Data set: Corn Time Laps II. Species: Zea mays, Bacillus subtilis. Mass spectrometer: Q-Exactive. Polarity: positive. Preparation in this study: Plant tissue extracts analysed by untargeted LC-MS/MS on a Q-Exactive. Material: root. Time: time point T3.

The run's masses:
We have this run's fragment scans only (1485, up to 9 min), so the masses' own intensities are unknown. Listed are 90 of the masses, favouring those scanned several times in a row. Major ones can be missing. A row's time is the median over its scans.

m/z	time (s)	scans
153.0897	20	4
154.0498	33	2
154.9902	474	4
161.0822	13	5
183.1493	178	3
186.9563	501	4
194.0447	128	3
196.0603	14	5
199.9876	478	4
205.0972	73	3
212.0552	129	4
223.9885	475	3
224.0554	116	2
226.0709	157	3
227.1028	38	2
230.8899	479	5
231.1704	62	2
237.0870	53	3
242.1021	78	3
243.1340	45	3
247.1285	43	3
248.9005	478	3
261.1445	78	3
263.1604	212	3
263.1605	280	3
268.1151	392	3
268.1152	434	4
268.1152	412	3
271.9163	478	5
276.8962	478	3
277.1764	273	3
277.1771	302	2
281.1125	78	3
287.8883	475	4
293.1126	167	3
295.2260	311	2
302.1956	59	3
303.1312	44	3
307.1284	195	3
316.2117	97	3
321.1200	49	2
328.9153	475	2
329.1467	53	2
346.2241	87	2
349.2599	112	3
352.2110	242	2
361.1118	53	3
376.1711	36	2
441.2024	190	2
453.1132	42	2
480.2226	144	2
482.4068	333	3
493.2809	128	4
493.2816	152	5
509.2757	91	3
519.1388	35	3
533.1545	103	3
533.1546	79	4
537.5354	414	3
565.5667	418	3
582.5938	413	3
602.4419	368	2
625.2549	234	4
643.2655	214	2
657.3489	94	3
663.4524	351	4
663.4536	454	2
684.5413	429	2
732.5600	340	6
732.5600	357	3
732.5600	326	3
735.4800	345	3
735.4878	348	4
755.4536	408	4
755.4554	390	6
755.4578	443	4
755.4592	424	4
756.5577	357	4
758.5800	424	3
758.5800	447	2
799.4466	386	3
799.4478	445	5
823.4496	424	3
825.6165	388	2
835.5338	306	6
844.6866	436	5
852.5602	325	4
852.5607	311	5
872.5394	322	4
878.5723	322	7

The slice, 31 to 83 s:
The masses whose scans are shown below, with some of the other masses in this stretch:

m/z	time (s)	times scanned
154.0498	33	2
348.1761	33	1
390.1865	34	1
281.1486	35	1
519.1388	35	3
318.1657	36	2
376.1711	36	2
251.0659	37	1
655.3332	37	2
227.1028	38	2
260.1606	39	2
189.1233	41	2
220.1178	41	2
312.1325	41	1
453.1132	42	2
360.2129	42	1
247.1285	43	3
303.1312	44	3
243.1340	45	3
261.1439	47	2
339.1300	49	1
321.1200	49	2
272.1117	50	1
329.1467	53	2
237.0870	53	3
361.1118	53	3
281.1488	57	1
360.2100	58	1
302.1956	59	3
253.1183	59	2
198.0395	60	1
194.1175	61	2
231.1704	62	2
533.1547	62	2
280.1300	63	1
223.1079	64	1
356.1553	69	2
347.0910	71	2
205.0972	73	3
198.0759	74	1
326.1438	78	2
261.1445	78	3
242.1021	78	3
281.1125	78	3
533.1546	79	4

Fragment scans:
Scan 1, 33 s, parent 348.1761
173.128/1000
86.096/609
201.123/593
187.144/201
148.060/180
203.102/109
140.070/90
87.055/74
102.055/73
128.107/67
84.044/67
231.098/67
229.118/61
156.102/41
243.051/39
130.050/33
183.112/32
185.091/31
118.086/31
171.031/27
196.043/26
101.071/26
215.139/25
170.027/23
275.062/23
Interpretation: C14H26N3O7+; most likely C14H25N3O7 as [M+H]+. No structure assigned. Class: Polypeptides.
Assigned peaks:
231.098 C9H15N2O5+
229.118 C10H17N2O4+
203.102 C8H15N2O4+
201.123 C9H17N2O3+
187.144 C9H19N2O2+
173.128 C8H17N2O2+
156.102 C8H14NO2+
148.060 C5H10NO4+
140.070 C7H10NO2+
128.107 C7H14NO+
102.055 C4H8NO2+
87.055 C3H7N2O+
86.096 C5H12N+
84.044 C4H6NO+
Structure candidates for C14H25N3O7 [M+H]+, most likely first:
Leu-Ser-Glu, CC(C)CC(N)C(=O)NC(CO)C(=O)NC(CCC(=O)O)C(=O)O (0.17)
not listed (0.83)

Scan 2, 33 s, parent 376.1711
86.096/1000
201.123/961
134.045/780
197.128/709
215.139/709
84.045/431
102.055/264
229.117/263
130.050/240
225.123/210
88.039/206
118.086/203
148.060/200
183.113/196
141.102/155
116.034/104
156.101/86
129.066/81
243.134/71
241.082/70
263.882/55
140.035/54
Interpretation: Tentatively Glu-Leu-Asp, CC(C)CC(NC(=O)C(N)CCC(=O)O)C(=O)NC(CC(=O)O)C(=O)O or a related isomer (C15H25N3O8, [M+H]+).
Assigned peaks:
243.134 C11H19N2O4+
241.082 C10H13N2O5+
229.117 C10H17N2O4+
225.123 C11H17N2O3+
215.139 C10H19N2O3+
201.123 C9H17N2O3+
197.128 C10H17N2O2+
183.113 C9H15N2O2+
156.101 C8H14NO2+
148.060 C5H10NO4+
141.102 C7H13N2O+
140.035 C6H6NO3+
134.045 C4H8NO4+
130.050 C5H8NO3+
129.066 C5H9N2O2+
118.086 C5H12NO2+
116.034 C4H6NO3+
102.055 C4H8NO2+
88.039 C3H6NO2+
86.096 C5H12N+
84.045 C4H6NO+

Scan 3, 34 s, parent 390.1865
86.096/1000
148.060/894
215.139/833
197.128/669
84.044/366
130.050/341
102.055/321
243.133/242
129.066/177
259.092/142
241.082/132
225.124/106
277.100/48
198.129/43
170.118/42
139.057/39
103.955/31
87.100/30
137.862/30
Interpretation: Tentatively Glu-Leu-Glu, CC(C)CC(NC(=O)C(N)CCC(=O)O)C(=O)NC(CCC(=O)O)C(=O)O or a related isomer (C16H27N3O8, [M+H]+).
Assigned peaks:
259.092 C10H15N2O6+
243.133 C11H19N2O4+
241.082 C10H13N2O5+
225.124 C11H17N2O3+
215.139 C10H19N2O3+
197.128 C10H17N2O2+
170.118 C9H16NO2+
148.060 C5H10NO4+
130.050 C5H8NO3+
129.066 C5H9N2O2+
102.055 C4H8NO2+
86.096 C5H12N+
84.044 C4H6NO+

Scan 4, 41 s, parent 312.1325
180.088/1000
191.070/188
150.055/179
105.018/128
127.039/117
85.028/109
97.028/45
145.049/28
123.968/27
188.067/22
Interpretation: Fragments with one fitting formula: 127.039 C6H7O3+, 105.018 C3H5O4+, 85.028 C4H5O2+. No formula scored well. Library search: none.

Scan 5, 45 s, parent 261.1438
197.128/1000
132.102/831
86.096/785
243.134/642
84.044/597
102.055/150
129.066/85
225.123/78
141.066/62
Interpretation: C11H21N2O5+; most likely C11H20N2O5 as [M+H]+. No structure assigned.
Assigned peaks:
243.134 C11H19N2O4+ (loss of H2O)
225.123 C11H17N2O3+ (loss of 2 H2O)
197.128 C10H17N2O2+ (loss of CH2O2 + H2O)
141.066 C6H9N2O2+
132.102 C6H14NO2+
129.066 C5H9N2O2+
102.055 C4H8NO2+
86.096 C5H12N+
84.044 C4H6NO+
Structure candidates for C11H20N2O5 [M+H]+, most likely first:
Glu-Leu, CC(C)CC(NC(=O)C(N)CCC(=O)O)C(=O)O (0.50)
glutamylisoleucine, CCC(C)C(NC(=O)C(N)CCC(=O)O)C(=O)O (0.04)
not listed (0.46)

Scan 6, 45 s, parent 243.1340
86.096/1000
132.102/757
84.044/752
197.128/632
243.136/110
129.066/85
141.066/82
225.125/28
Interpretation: Elutes with scan 5, and the two masses fit one molecule, C11H20N2O5, as [M+H]+ there and [M+H-H2O]+ here. So this ion is probably C11H19N2O4+.
Assigned peaks:
243.136 C11H19N2O4+ precursor
197.128 C10H17N2O2+ (loss of CH2O2)
141.066 C6H9N2O2+
132.102 C6H14NO2+
129.066 C5H9N2O2+
86.096 C5H12N+
84.044 C4H6NO+

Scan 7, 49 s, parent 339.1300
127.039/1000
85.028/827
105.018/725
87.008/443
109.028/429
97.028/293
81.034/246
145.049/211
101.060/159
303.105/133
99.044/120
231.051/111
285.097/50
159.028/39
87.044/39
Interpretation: C13H23O10+; most likely C13H22O10 as [M+H]+. No structure assigned.
Assigned peaks:
285.097 C13H17O7+ (loss of 3 H2O)
145.049 C6H9O4+
127.039 C6H7O3+
109.028 C6H5O2+
105.018 C3H5O4+
101.060 C5H9O2+
99.044 C5H7O2+
97.028 C5H5O2+
87.008 C3H3O3+
85.028 C4H5O2+
81.034 C5H5O+

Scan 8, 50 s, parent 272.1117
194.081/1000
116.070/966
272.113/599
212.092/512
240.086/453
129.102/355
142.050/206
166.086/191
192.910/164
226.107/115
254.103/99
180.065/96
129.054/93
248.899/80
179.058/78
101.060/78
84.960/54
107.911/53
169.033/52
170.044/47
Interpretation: Neutral losses: CH4O to 240.086, CH2O2 to 226.107. Formula candidates: C12H18NO6+ 0.86. Top candidate: [M+H]+ of C12H17NO6. If C12H18NO6+: fragment formulas: 254.103 C12H16NO5+, 240.086 C11H14NO5+, 226.107 C11H16NO4+, 212.092 C10H14NO4+, 194.081 C10H12NO3+, 180.065 C9H10NO3+, 170.044 C7H8NO4+, 166.086 C9H12NO2+, 142.050 C6H8NO3+, 129.054 C6H9O3+, 116.070 C5H10NO2+, 101.060 C5H9O2+. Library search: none.

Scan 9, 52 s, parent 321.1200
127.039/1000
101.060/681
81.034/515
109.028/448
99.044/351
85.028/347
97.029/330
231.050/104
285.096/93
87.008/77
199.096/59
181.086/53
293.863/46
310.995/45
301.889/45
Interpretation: Elutes with scan 7, and the two masses fit one molecule, C13H22O10, as [M+H]+ there and [M+H-H2O]+ here. So this ion is probably C13H21O9+.
Assigned peaks:
285.096 C13H17O7+ (loss of 2 H2O)
231.050 C9H11O7+ (loss of C4H10O2)
199.096 C10H15O4+
181.086 C10H13O3+
127.039 C6H7O3+
109.028 C6H5O2+
101.060 C5H9O2+
99.044 C5H7O2+
97.029 C5H5O2+
87.008 C3H3O3+
85.028 C4H5O2+
81.034 C5H5O+

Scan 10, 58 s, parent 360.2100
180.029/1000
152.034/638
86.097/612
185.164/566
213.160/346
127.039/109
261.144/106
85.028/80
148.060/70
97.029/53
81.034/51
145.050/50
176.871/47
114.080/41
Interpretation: Fragments with one fitting formula: 97.029 C5H5O2+, 86.097 C5H12N+, 85.028 C4H5O2+, 81.034 C5H5O+. Often a marker: 86.097 (leucine or isoleucine immonium); isomers are possible. No formula scored well. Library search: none.

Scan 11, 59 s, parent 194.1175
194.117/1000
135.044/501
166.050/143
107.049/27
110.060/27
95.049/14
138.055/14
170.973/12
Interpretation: Ion formula C11H16NO2+; adduct and structure open.
Assigned peaks:
194.117 C11H16NO2+ precursor
135.044 C8H7O2+ (loss of C3H9N)
110.060 C6H8NO+ (loss of C5H8O)
107.049 C7H7O+ (loss of C4H9NO)

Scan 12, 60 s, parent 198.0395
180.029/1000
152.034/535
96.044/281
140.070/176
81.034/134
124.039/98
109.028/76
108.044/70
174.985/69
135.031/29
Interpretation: C8H8NO5+; most likely C8H7NO5 as [M+H]+. No structure assigned.
Assigned peaks:
180.029 C8H6NO4+ (loss of H2O)
152.034 C7H6NO3+ (loss of CH2O2)
124.039 C6H6NO2+ (loss of C2H2O3)
109.028 C6H5O2+ (loss of C2H3NO3)
108.044 C6H6NO+ (loss of C2H2O4)
96.044 C5H6NO+
81.034 C5H5O+
Structure candidates for C8H7NO5 [M+H]+, most likely first:
TRIBOA, O=C1C(O)Oc2cc(O)ccc2N1O (0.20)
not listed (0.80)

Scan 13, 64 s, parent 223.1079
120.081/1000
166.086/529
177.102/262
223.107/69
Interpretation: [M+H]+ of C11H14N2O3: Glycyl-phenylalanine, NCC(=O)NC(Cc1ccccc1)C(=O)O, or an isomer much like it.
Assigned peaks:
223.107 C11H15N2O3+ precursor
177.102 C10H13N2O+ (loss of CH2O2)
166.086 C9H12NO2+ (loss of C2H3NO)
120.081 C8H10N+

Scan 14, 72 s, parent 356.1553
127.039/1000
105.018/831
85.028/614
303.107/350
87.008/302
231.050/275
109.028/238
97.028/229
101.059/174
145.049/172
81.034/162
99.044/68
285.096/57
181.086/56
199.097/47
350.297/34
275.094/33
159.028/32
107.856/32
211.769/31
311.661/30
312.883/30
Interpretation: C13H26NO10+; most likely C13H22O10 as [M+NH4]+. No structure assigned.
Assigned peaks:
303.107 C13H19O8+ (loss of 2 H2O + NH3)
285.096 C13H17O7+
199.097 C10H15O4+
181.086 C10H13O3+
145.049 C6H9O4+
127.039 C6H7O3+
109.028 C6H5O2+
105.018 C3H5O4+
101.059 C5H9O2+
99.044 C5H7O2+
97.028 C5H5O2+
87.008 C3H3O3+
85.028 C4H5O2+
81.034 C5H5O+

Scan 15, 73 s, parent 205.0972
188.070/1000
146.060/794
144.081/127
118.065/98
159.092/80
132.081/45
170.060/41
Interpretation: C11H12N2O2, seen as [M+H]+. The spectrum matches Tryptophan, NC(Cc1c[nH]c2ccccc12)C(=O)O (MSI level 2). Ambiguous: O=C(O)CNCc1c[nH]c2ccccc12 fits too.
Assigned peaks:
188.070 C11H10NO2+ (loss of NH3)
170.060 C11H8NO+ (loss of H2O + NH3)
159.092 C10H11N2+ (loss of CH2O2)
146.060 C9H8NO+ (loss of C2H5NO)
144.081 C10H10N+ (loss of CH3NO2)
132.081 C9H10N+ (loss of C2H3NO2)
118.065 C8H8N+ (loss of C3H5NO2)

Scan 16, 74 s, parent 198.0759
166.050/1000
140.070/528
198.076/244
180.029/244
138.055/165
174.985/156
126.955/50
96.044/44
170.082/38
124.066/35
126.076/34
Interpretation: Ion formula C9H12NO4+; adduct and structure open.
Assigned peaks:
198.076 C9H12NO4+ precursor
166.050 C8H8NO3+ (loss of CH4O)
140.070 C7H10NO2+ (loss of C2H2O2)
138.055 C7H8NO2+ (loss of C2H4O2)
96.044 C5H6NO+
Structure candidates for C9H11NO4 [M+H]+, most likely first:
COC(=O)C=C1OC(=O)N2CCCC12 (0.27)
methyl 2-amino-4-hydroxy-5-methoxybenzoate, COC(=O)c1cc(OC)c(O)cc1N (0.06)
not listed (0.67)

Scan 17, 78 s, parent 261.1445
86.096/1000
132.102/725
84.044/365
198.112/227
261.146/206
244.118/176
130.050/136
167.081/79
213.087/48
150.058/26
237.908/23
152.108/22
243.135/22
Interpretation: Level 2: gamma-Glutamylleucine | C11H20N2O5 | [M+H]+ | CC(C)CC(NC(=O)CCC(N)C(=O)O)C(=O)O A positional isomer or stereoisomer could give the same spectrum.
Assigned peaks:
261.146 C11H21N2O5+ precursor
244.118 C11H18NO5+ (loss of NH3)
198.112 C10H16NO3+ (loss of CH5NO2)
132.102 C6H14NO2+
130.050 C5H8NO3+
86.096 C5H12N+
84.044 C4H6NO+

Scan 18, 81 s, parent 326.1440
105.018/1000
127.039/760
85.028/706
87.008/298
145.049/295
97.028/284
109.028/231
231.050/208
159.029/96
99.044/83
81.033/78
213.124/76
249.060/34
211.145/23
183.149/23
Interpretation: C12H24NO9+; most likely C12H20O9 as [M+NH4]+. No structure assigned. Class: Organooxygen compounds.
Assigned peaks:
231.050 C9H11O7+
159.029 C6H7O5+
145.049 C6H9O4+
127.039 C6H7O3+
109.028 C6H5O2+
105.018 C3H5O4+
99.044 C5H7O2+
97.028 C5H5O2+
87.008 C3H3O3+
85.028 C4H5O2+
81.033 C5H5O+
Structure candidates for C12H20O9 [M+NH4]+, most likely first:
CC(C)OC1OC(COC(=O)CC(=O)O)C(O)C(O)C1O (in silico) (0.15)
CCCOC1OC(COC(=O)CC(=O)O)C(O)C(O)C1O (in silico) (0.07)
not listed (0.78)

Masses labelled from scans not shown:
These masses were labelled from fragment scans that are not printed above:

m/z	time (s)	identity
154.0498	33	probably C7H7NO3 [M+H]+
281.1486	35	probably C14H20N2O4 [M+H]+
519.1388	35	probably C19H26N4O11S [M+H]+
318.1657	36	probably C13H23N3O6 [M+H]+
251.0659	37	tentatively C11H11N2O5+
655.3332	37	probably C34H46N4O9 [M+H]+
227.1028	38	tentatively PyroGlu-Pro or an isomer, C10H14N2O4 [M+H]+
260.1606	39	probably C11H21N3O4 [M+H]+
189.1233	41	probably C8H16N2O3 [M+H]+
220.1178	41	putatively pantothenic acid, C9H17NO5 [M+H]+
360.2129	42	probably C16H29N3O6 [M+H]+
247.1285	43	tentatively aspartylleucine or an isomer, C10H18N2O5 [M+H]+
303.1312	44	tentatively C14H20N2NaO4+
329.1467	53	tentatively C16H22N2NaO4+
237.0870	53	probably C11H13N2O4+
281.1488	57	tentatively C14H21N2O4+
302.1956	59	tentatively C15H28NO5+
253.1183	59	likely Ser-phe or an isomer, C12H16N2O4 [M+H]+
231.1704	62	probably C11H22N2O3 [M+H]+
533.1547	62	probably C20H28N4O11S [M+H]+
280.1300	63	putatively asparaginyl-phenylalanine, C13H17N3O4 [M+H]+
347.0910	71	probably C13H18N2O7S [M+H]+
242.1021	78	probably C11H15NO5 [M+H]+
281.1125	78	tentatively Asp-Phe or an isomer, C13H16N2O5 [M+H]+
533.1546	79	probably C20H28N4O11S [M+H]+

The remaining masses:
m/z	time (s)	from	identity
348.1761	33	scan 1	probably C14H25N3O7 [M+H]+
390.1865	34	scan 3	tentatively Glu-Leu-Glu or an isomer, C16H27N3O8 [M+H]+
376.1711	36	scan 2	tentatively Glu-Leu-Asp or an isomer, C15H25N3O8 [M+H]+
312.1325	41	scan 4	unassigned
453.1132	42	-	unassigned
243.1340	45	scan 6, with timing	probably [M+H-H2O]+ of the molecule that gives 261.1439 (C11H20N2O5)
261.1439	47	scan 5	probably C11H20N2O5 [M+H]+
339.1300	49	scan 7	probably C13H22O10 [M+H]+
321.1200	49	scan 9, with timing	probably [M+H-H2O]+ of the molecule that gives 339.1300 (C13H22O10)
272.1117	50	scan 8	unassigned
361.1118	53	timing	probably [M+Na]+ of the molecule that gives 339.1300 (C13H22O10)
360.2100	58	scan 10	unassigned
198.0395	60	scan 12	probably C8H7NO5 [M+H]+
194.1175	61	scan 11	C11H16NO2+
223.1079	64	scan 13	Glycyl-phenylalanine or an isomer, C11H14N2O3 [M+H]+
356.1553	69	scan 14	probably C13H22O10 [M+NH4]+
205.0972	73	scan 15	putatively Tryptophan or an isomer, C11H12N2O2 [M+H]+
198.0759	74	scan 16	C9H12NO4+
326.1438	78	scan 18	probably C12H20O9 [M+NH4]+
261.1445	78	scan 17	putatively gamma-Glutamylleucine or an isomer, C11H20N2O5 [M+H]+

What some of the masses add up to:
- At 47 s, 2 masses probably come from one molecule, C11H20N2O5: 261.1439 [M+H]+ and 243.1340 [M+H-H2O]+.
- At 49 s, 3 masses probably come from one molecule, C13H22O10: 339.1300 [M+H]+, 361.1118 [M+Na]+ and 321.1200 [M+H-H2O]+.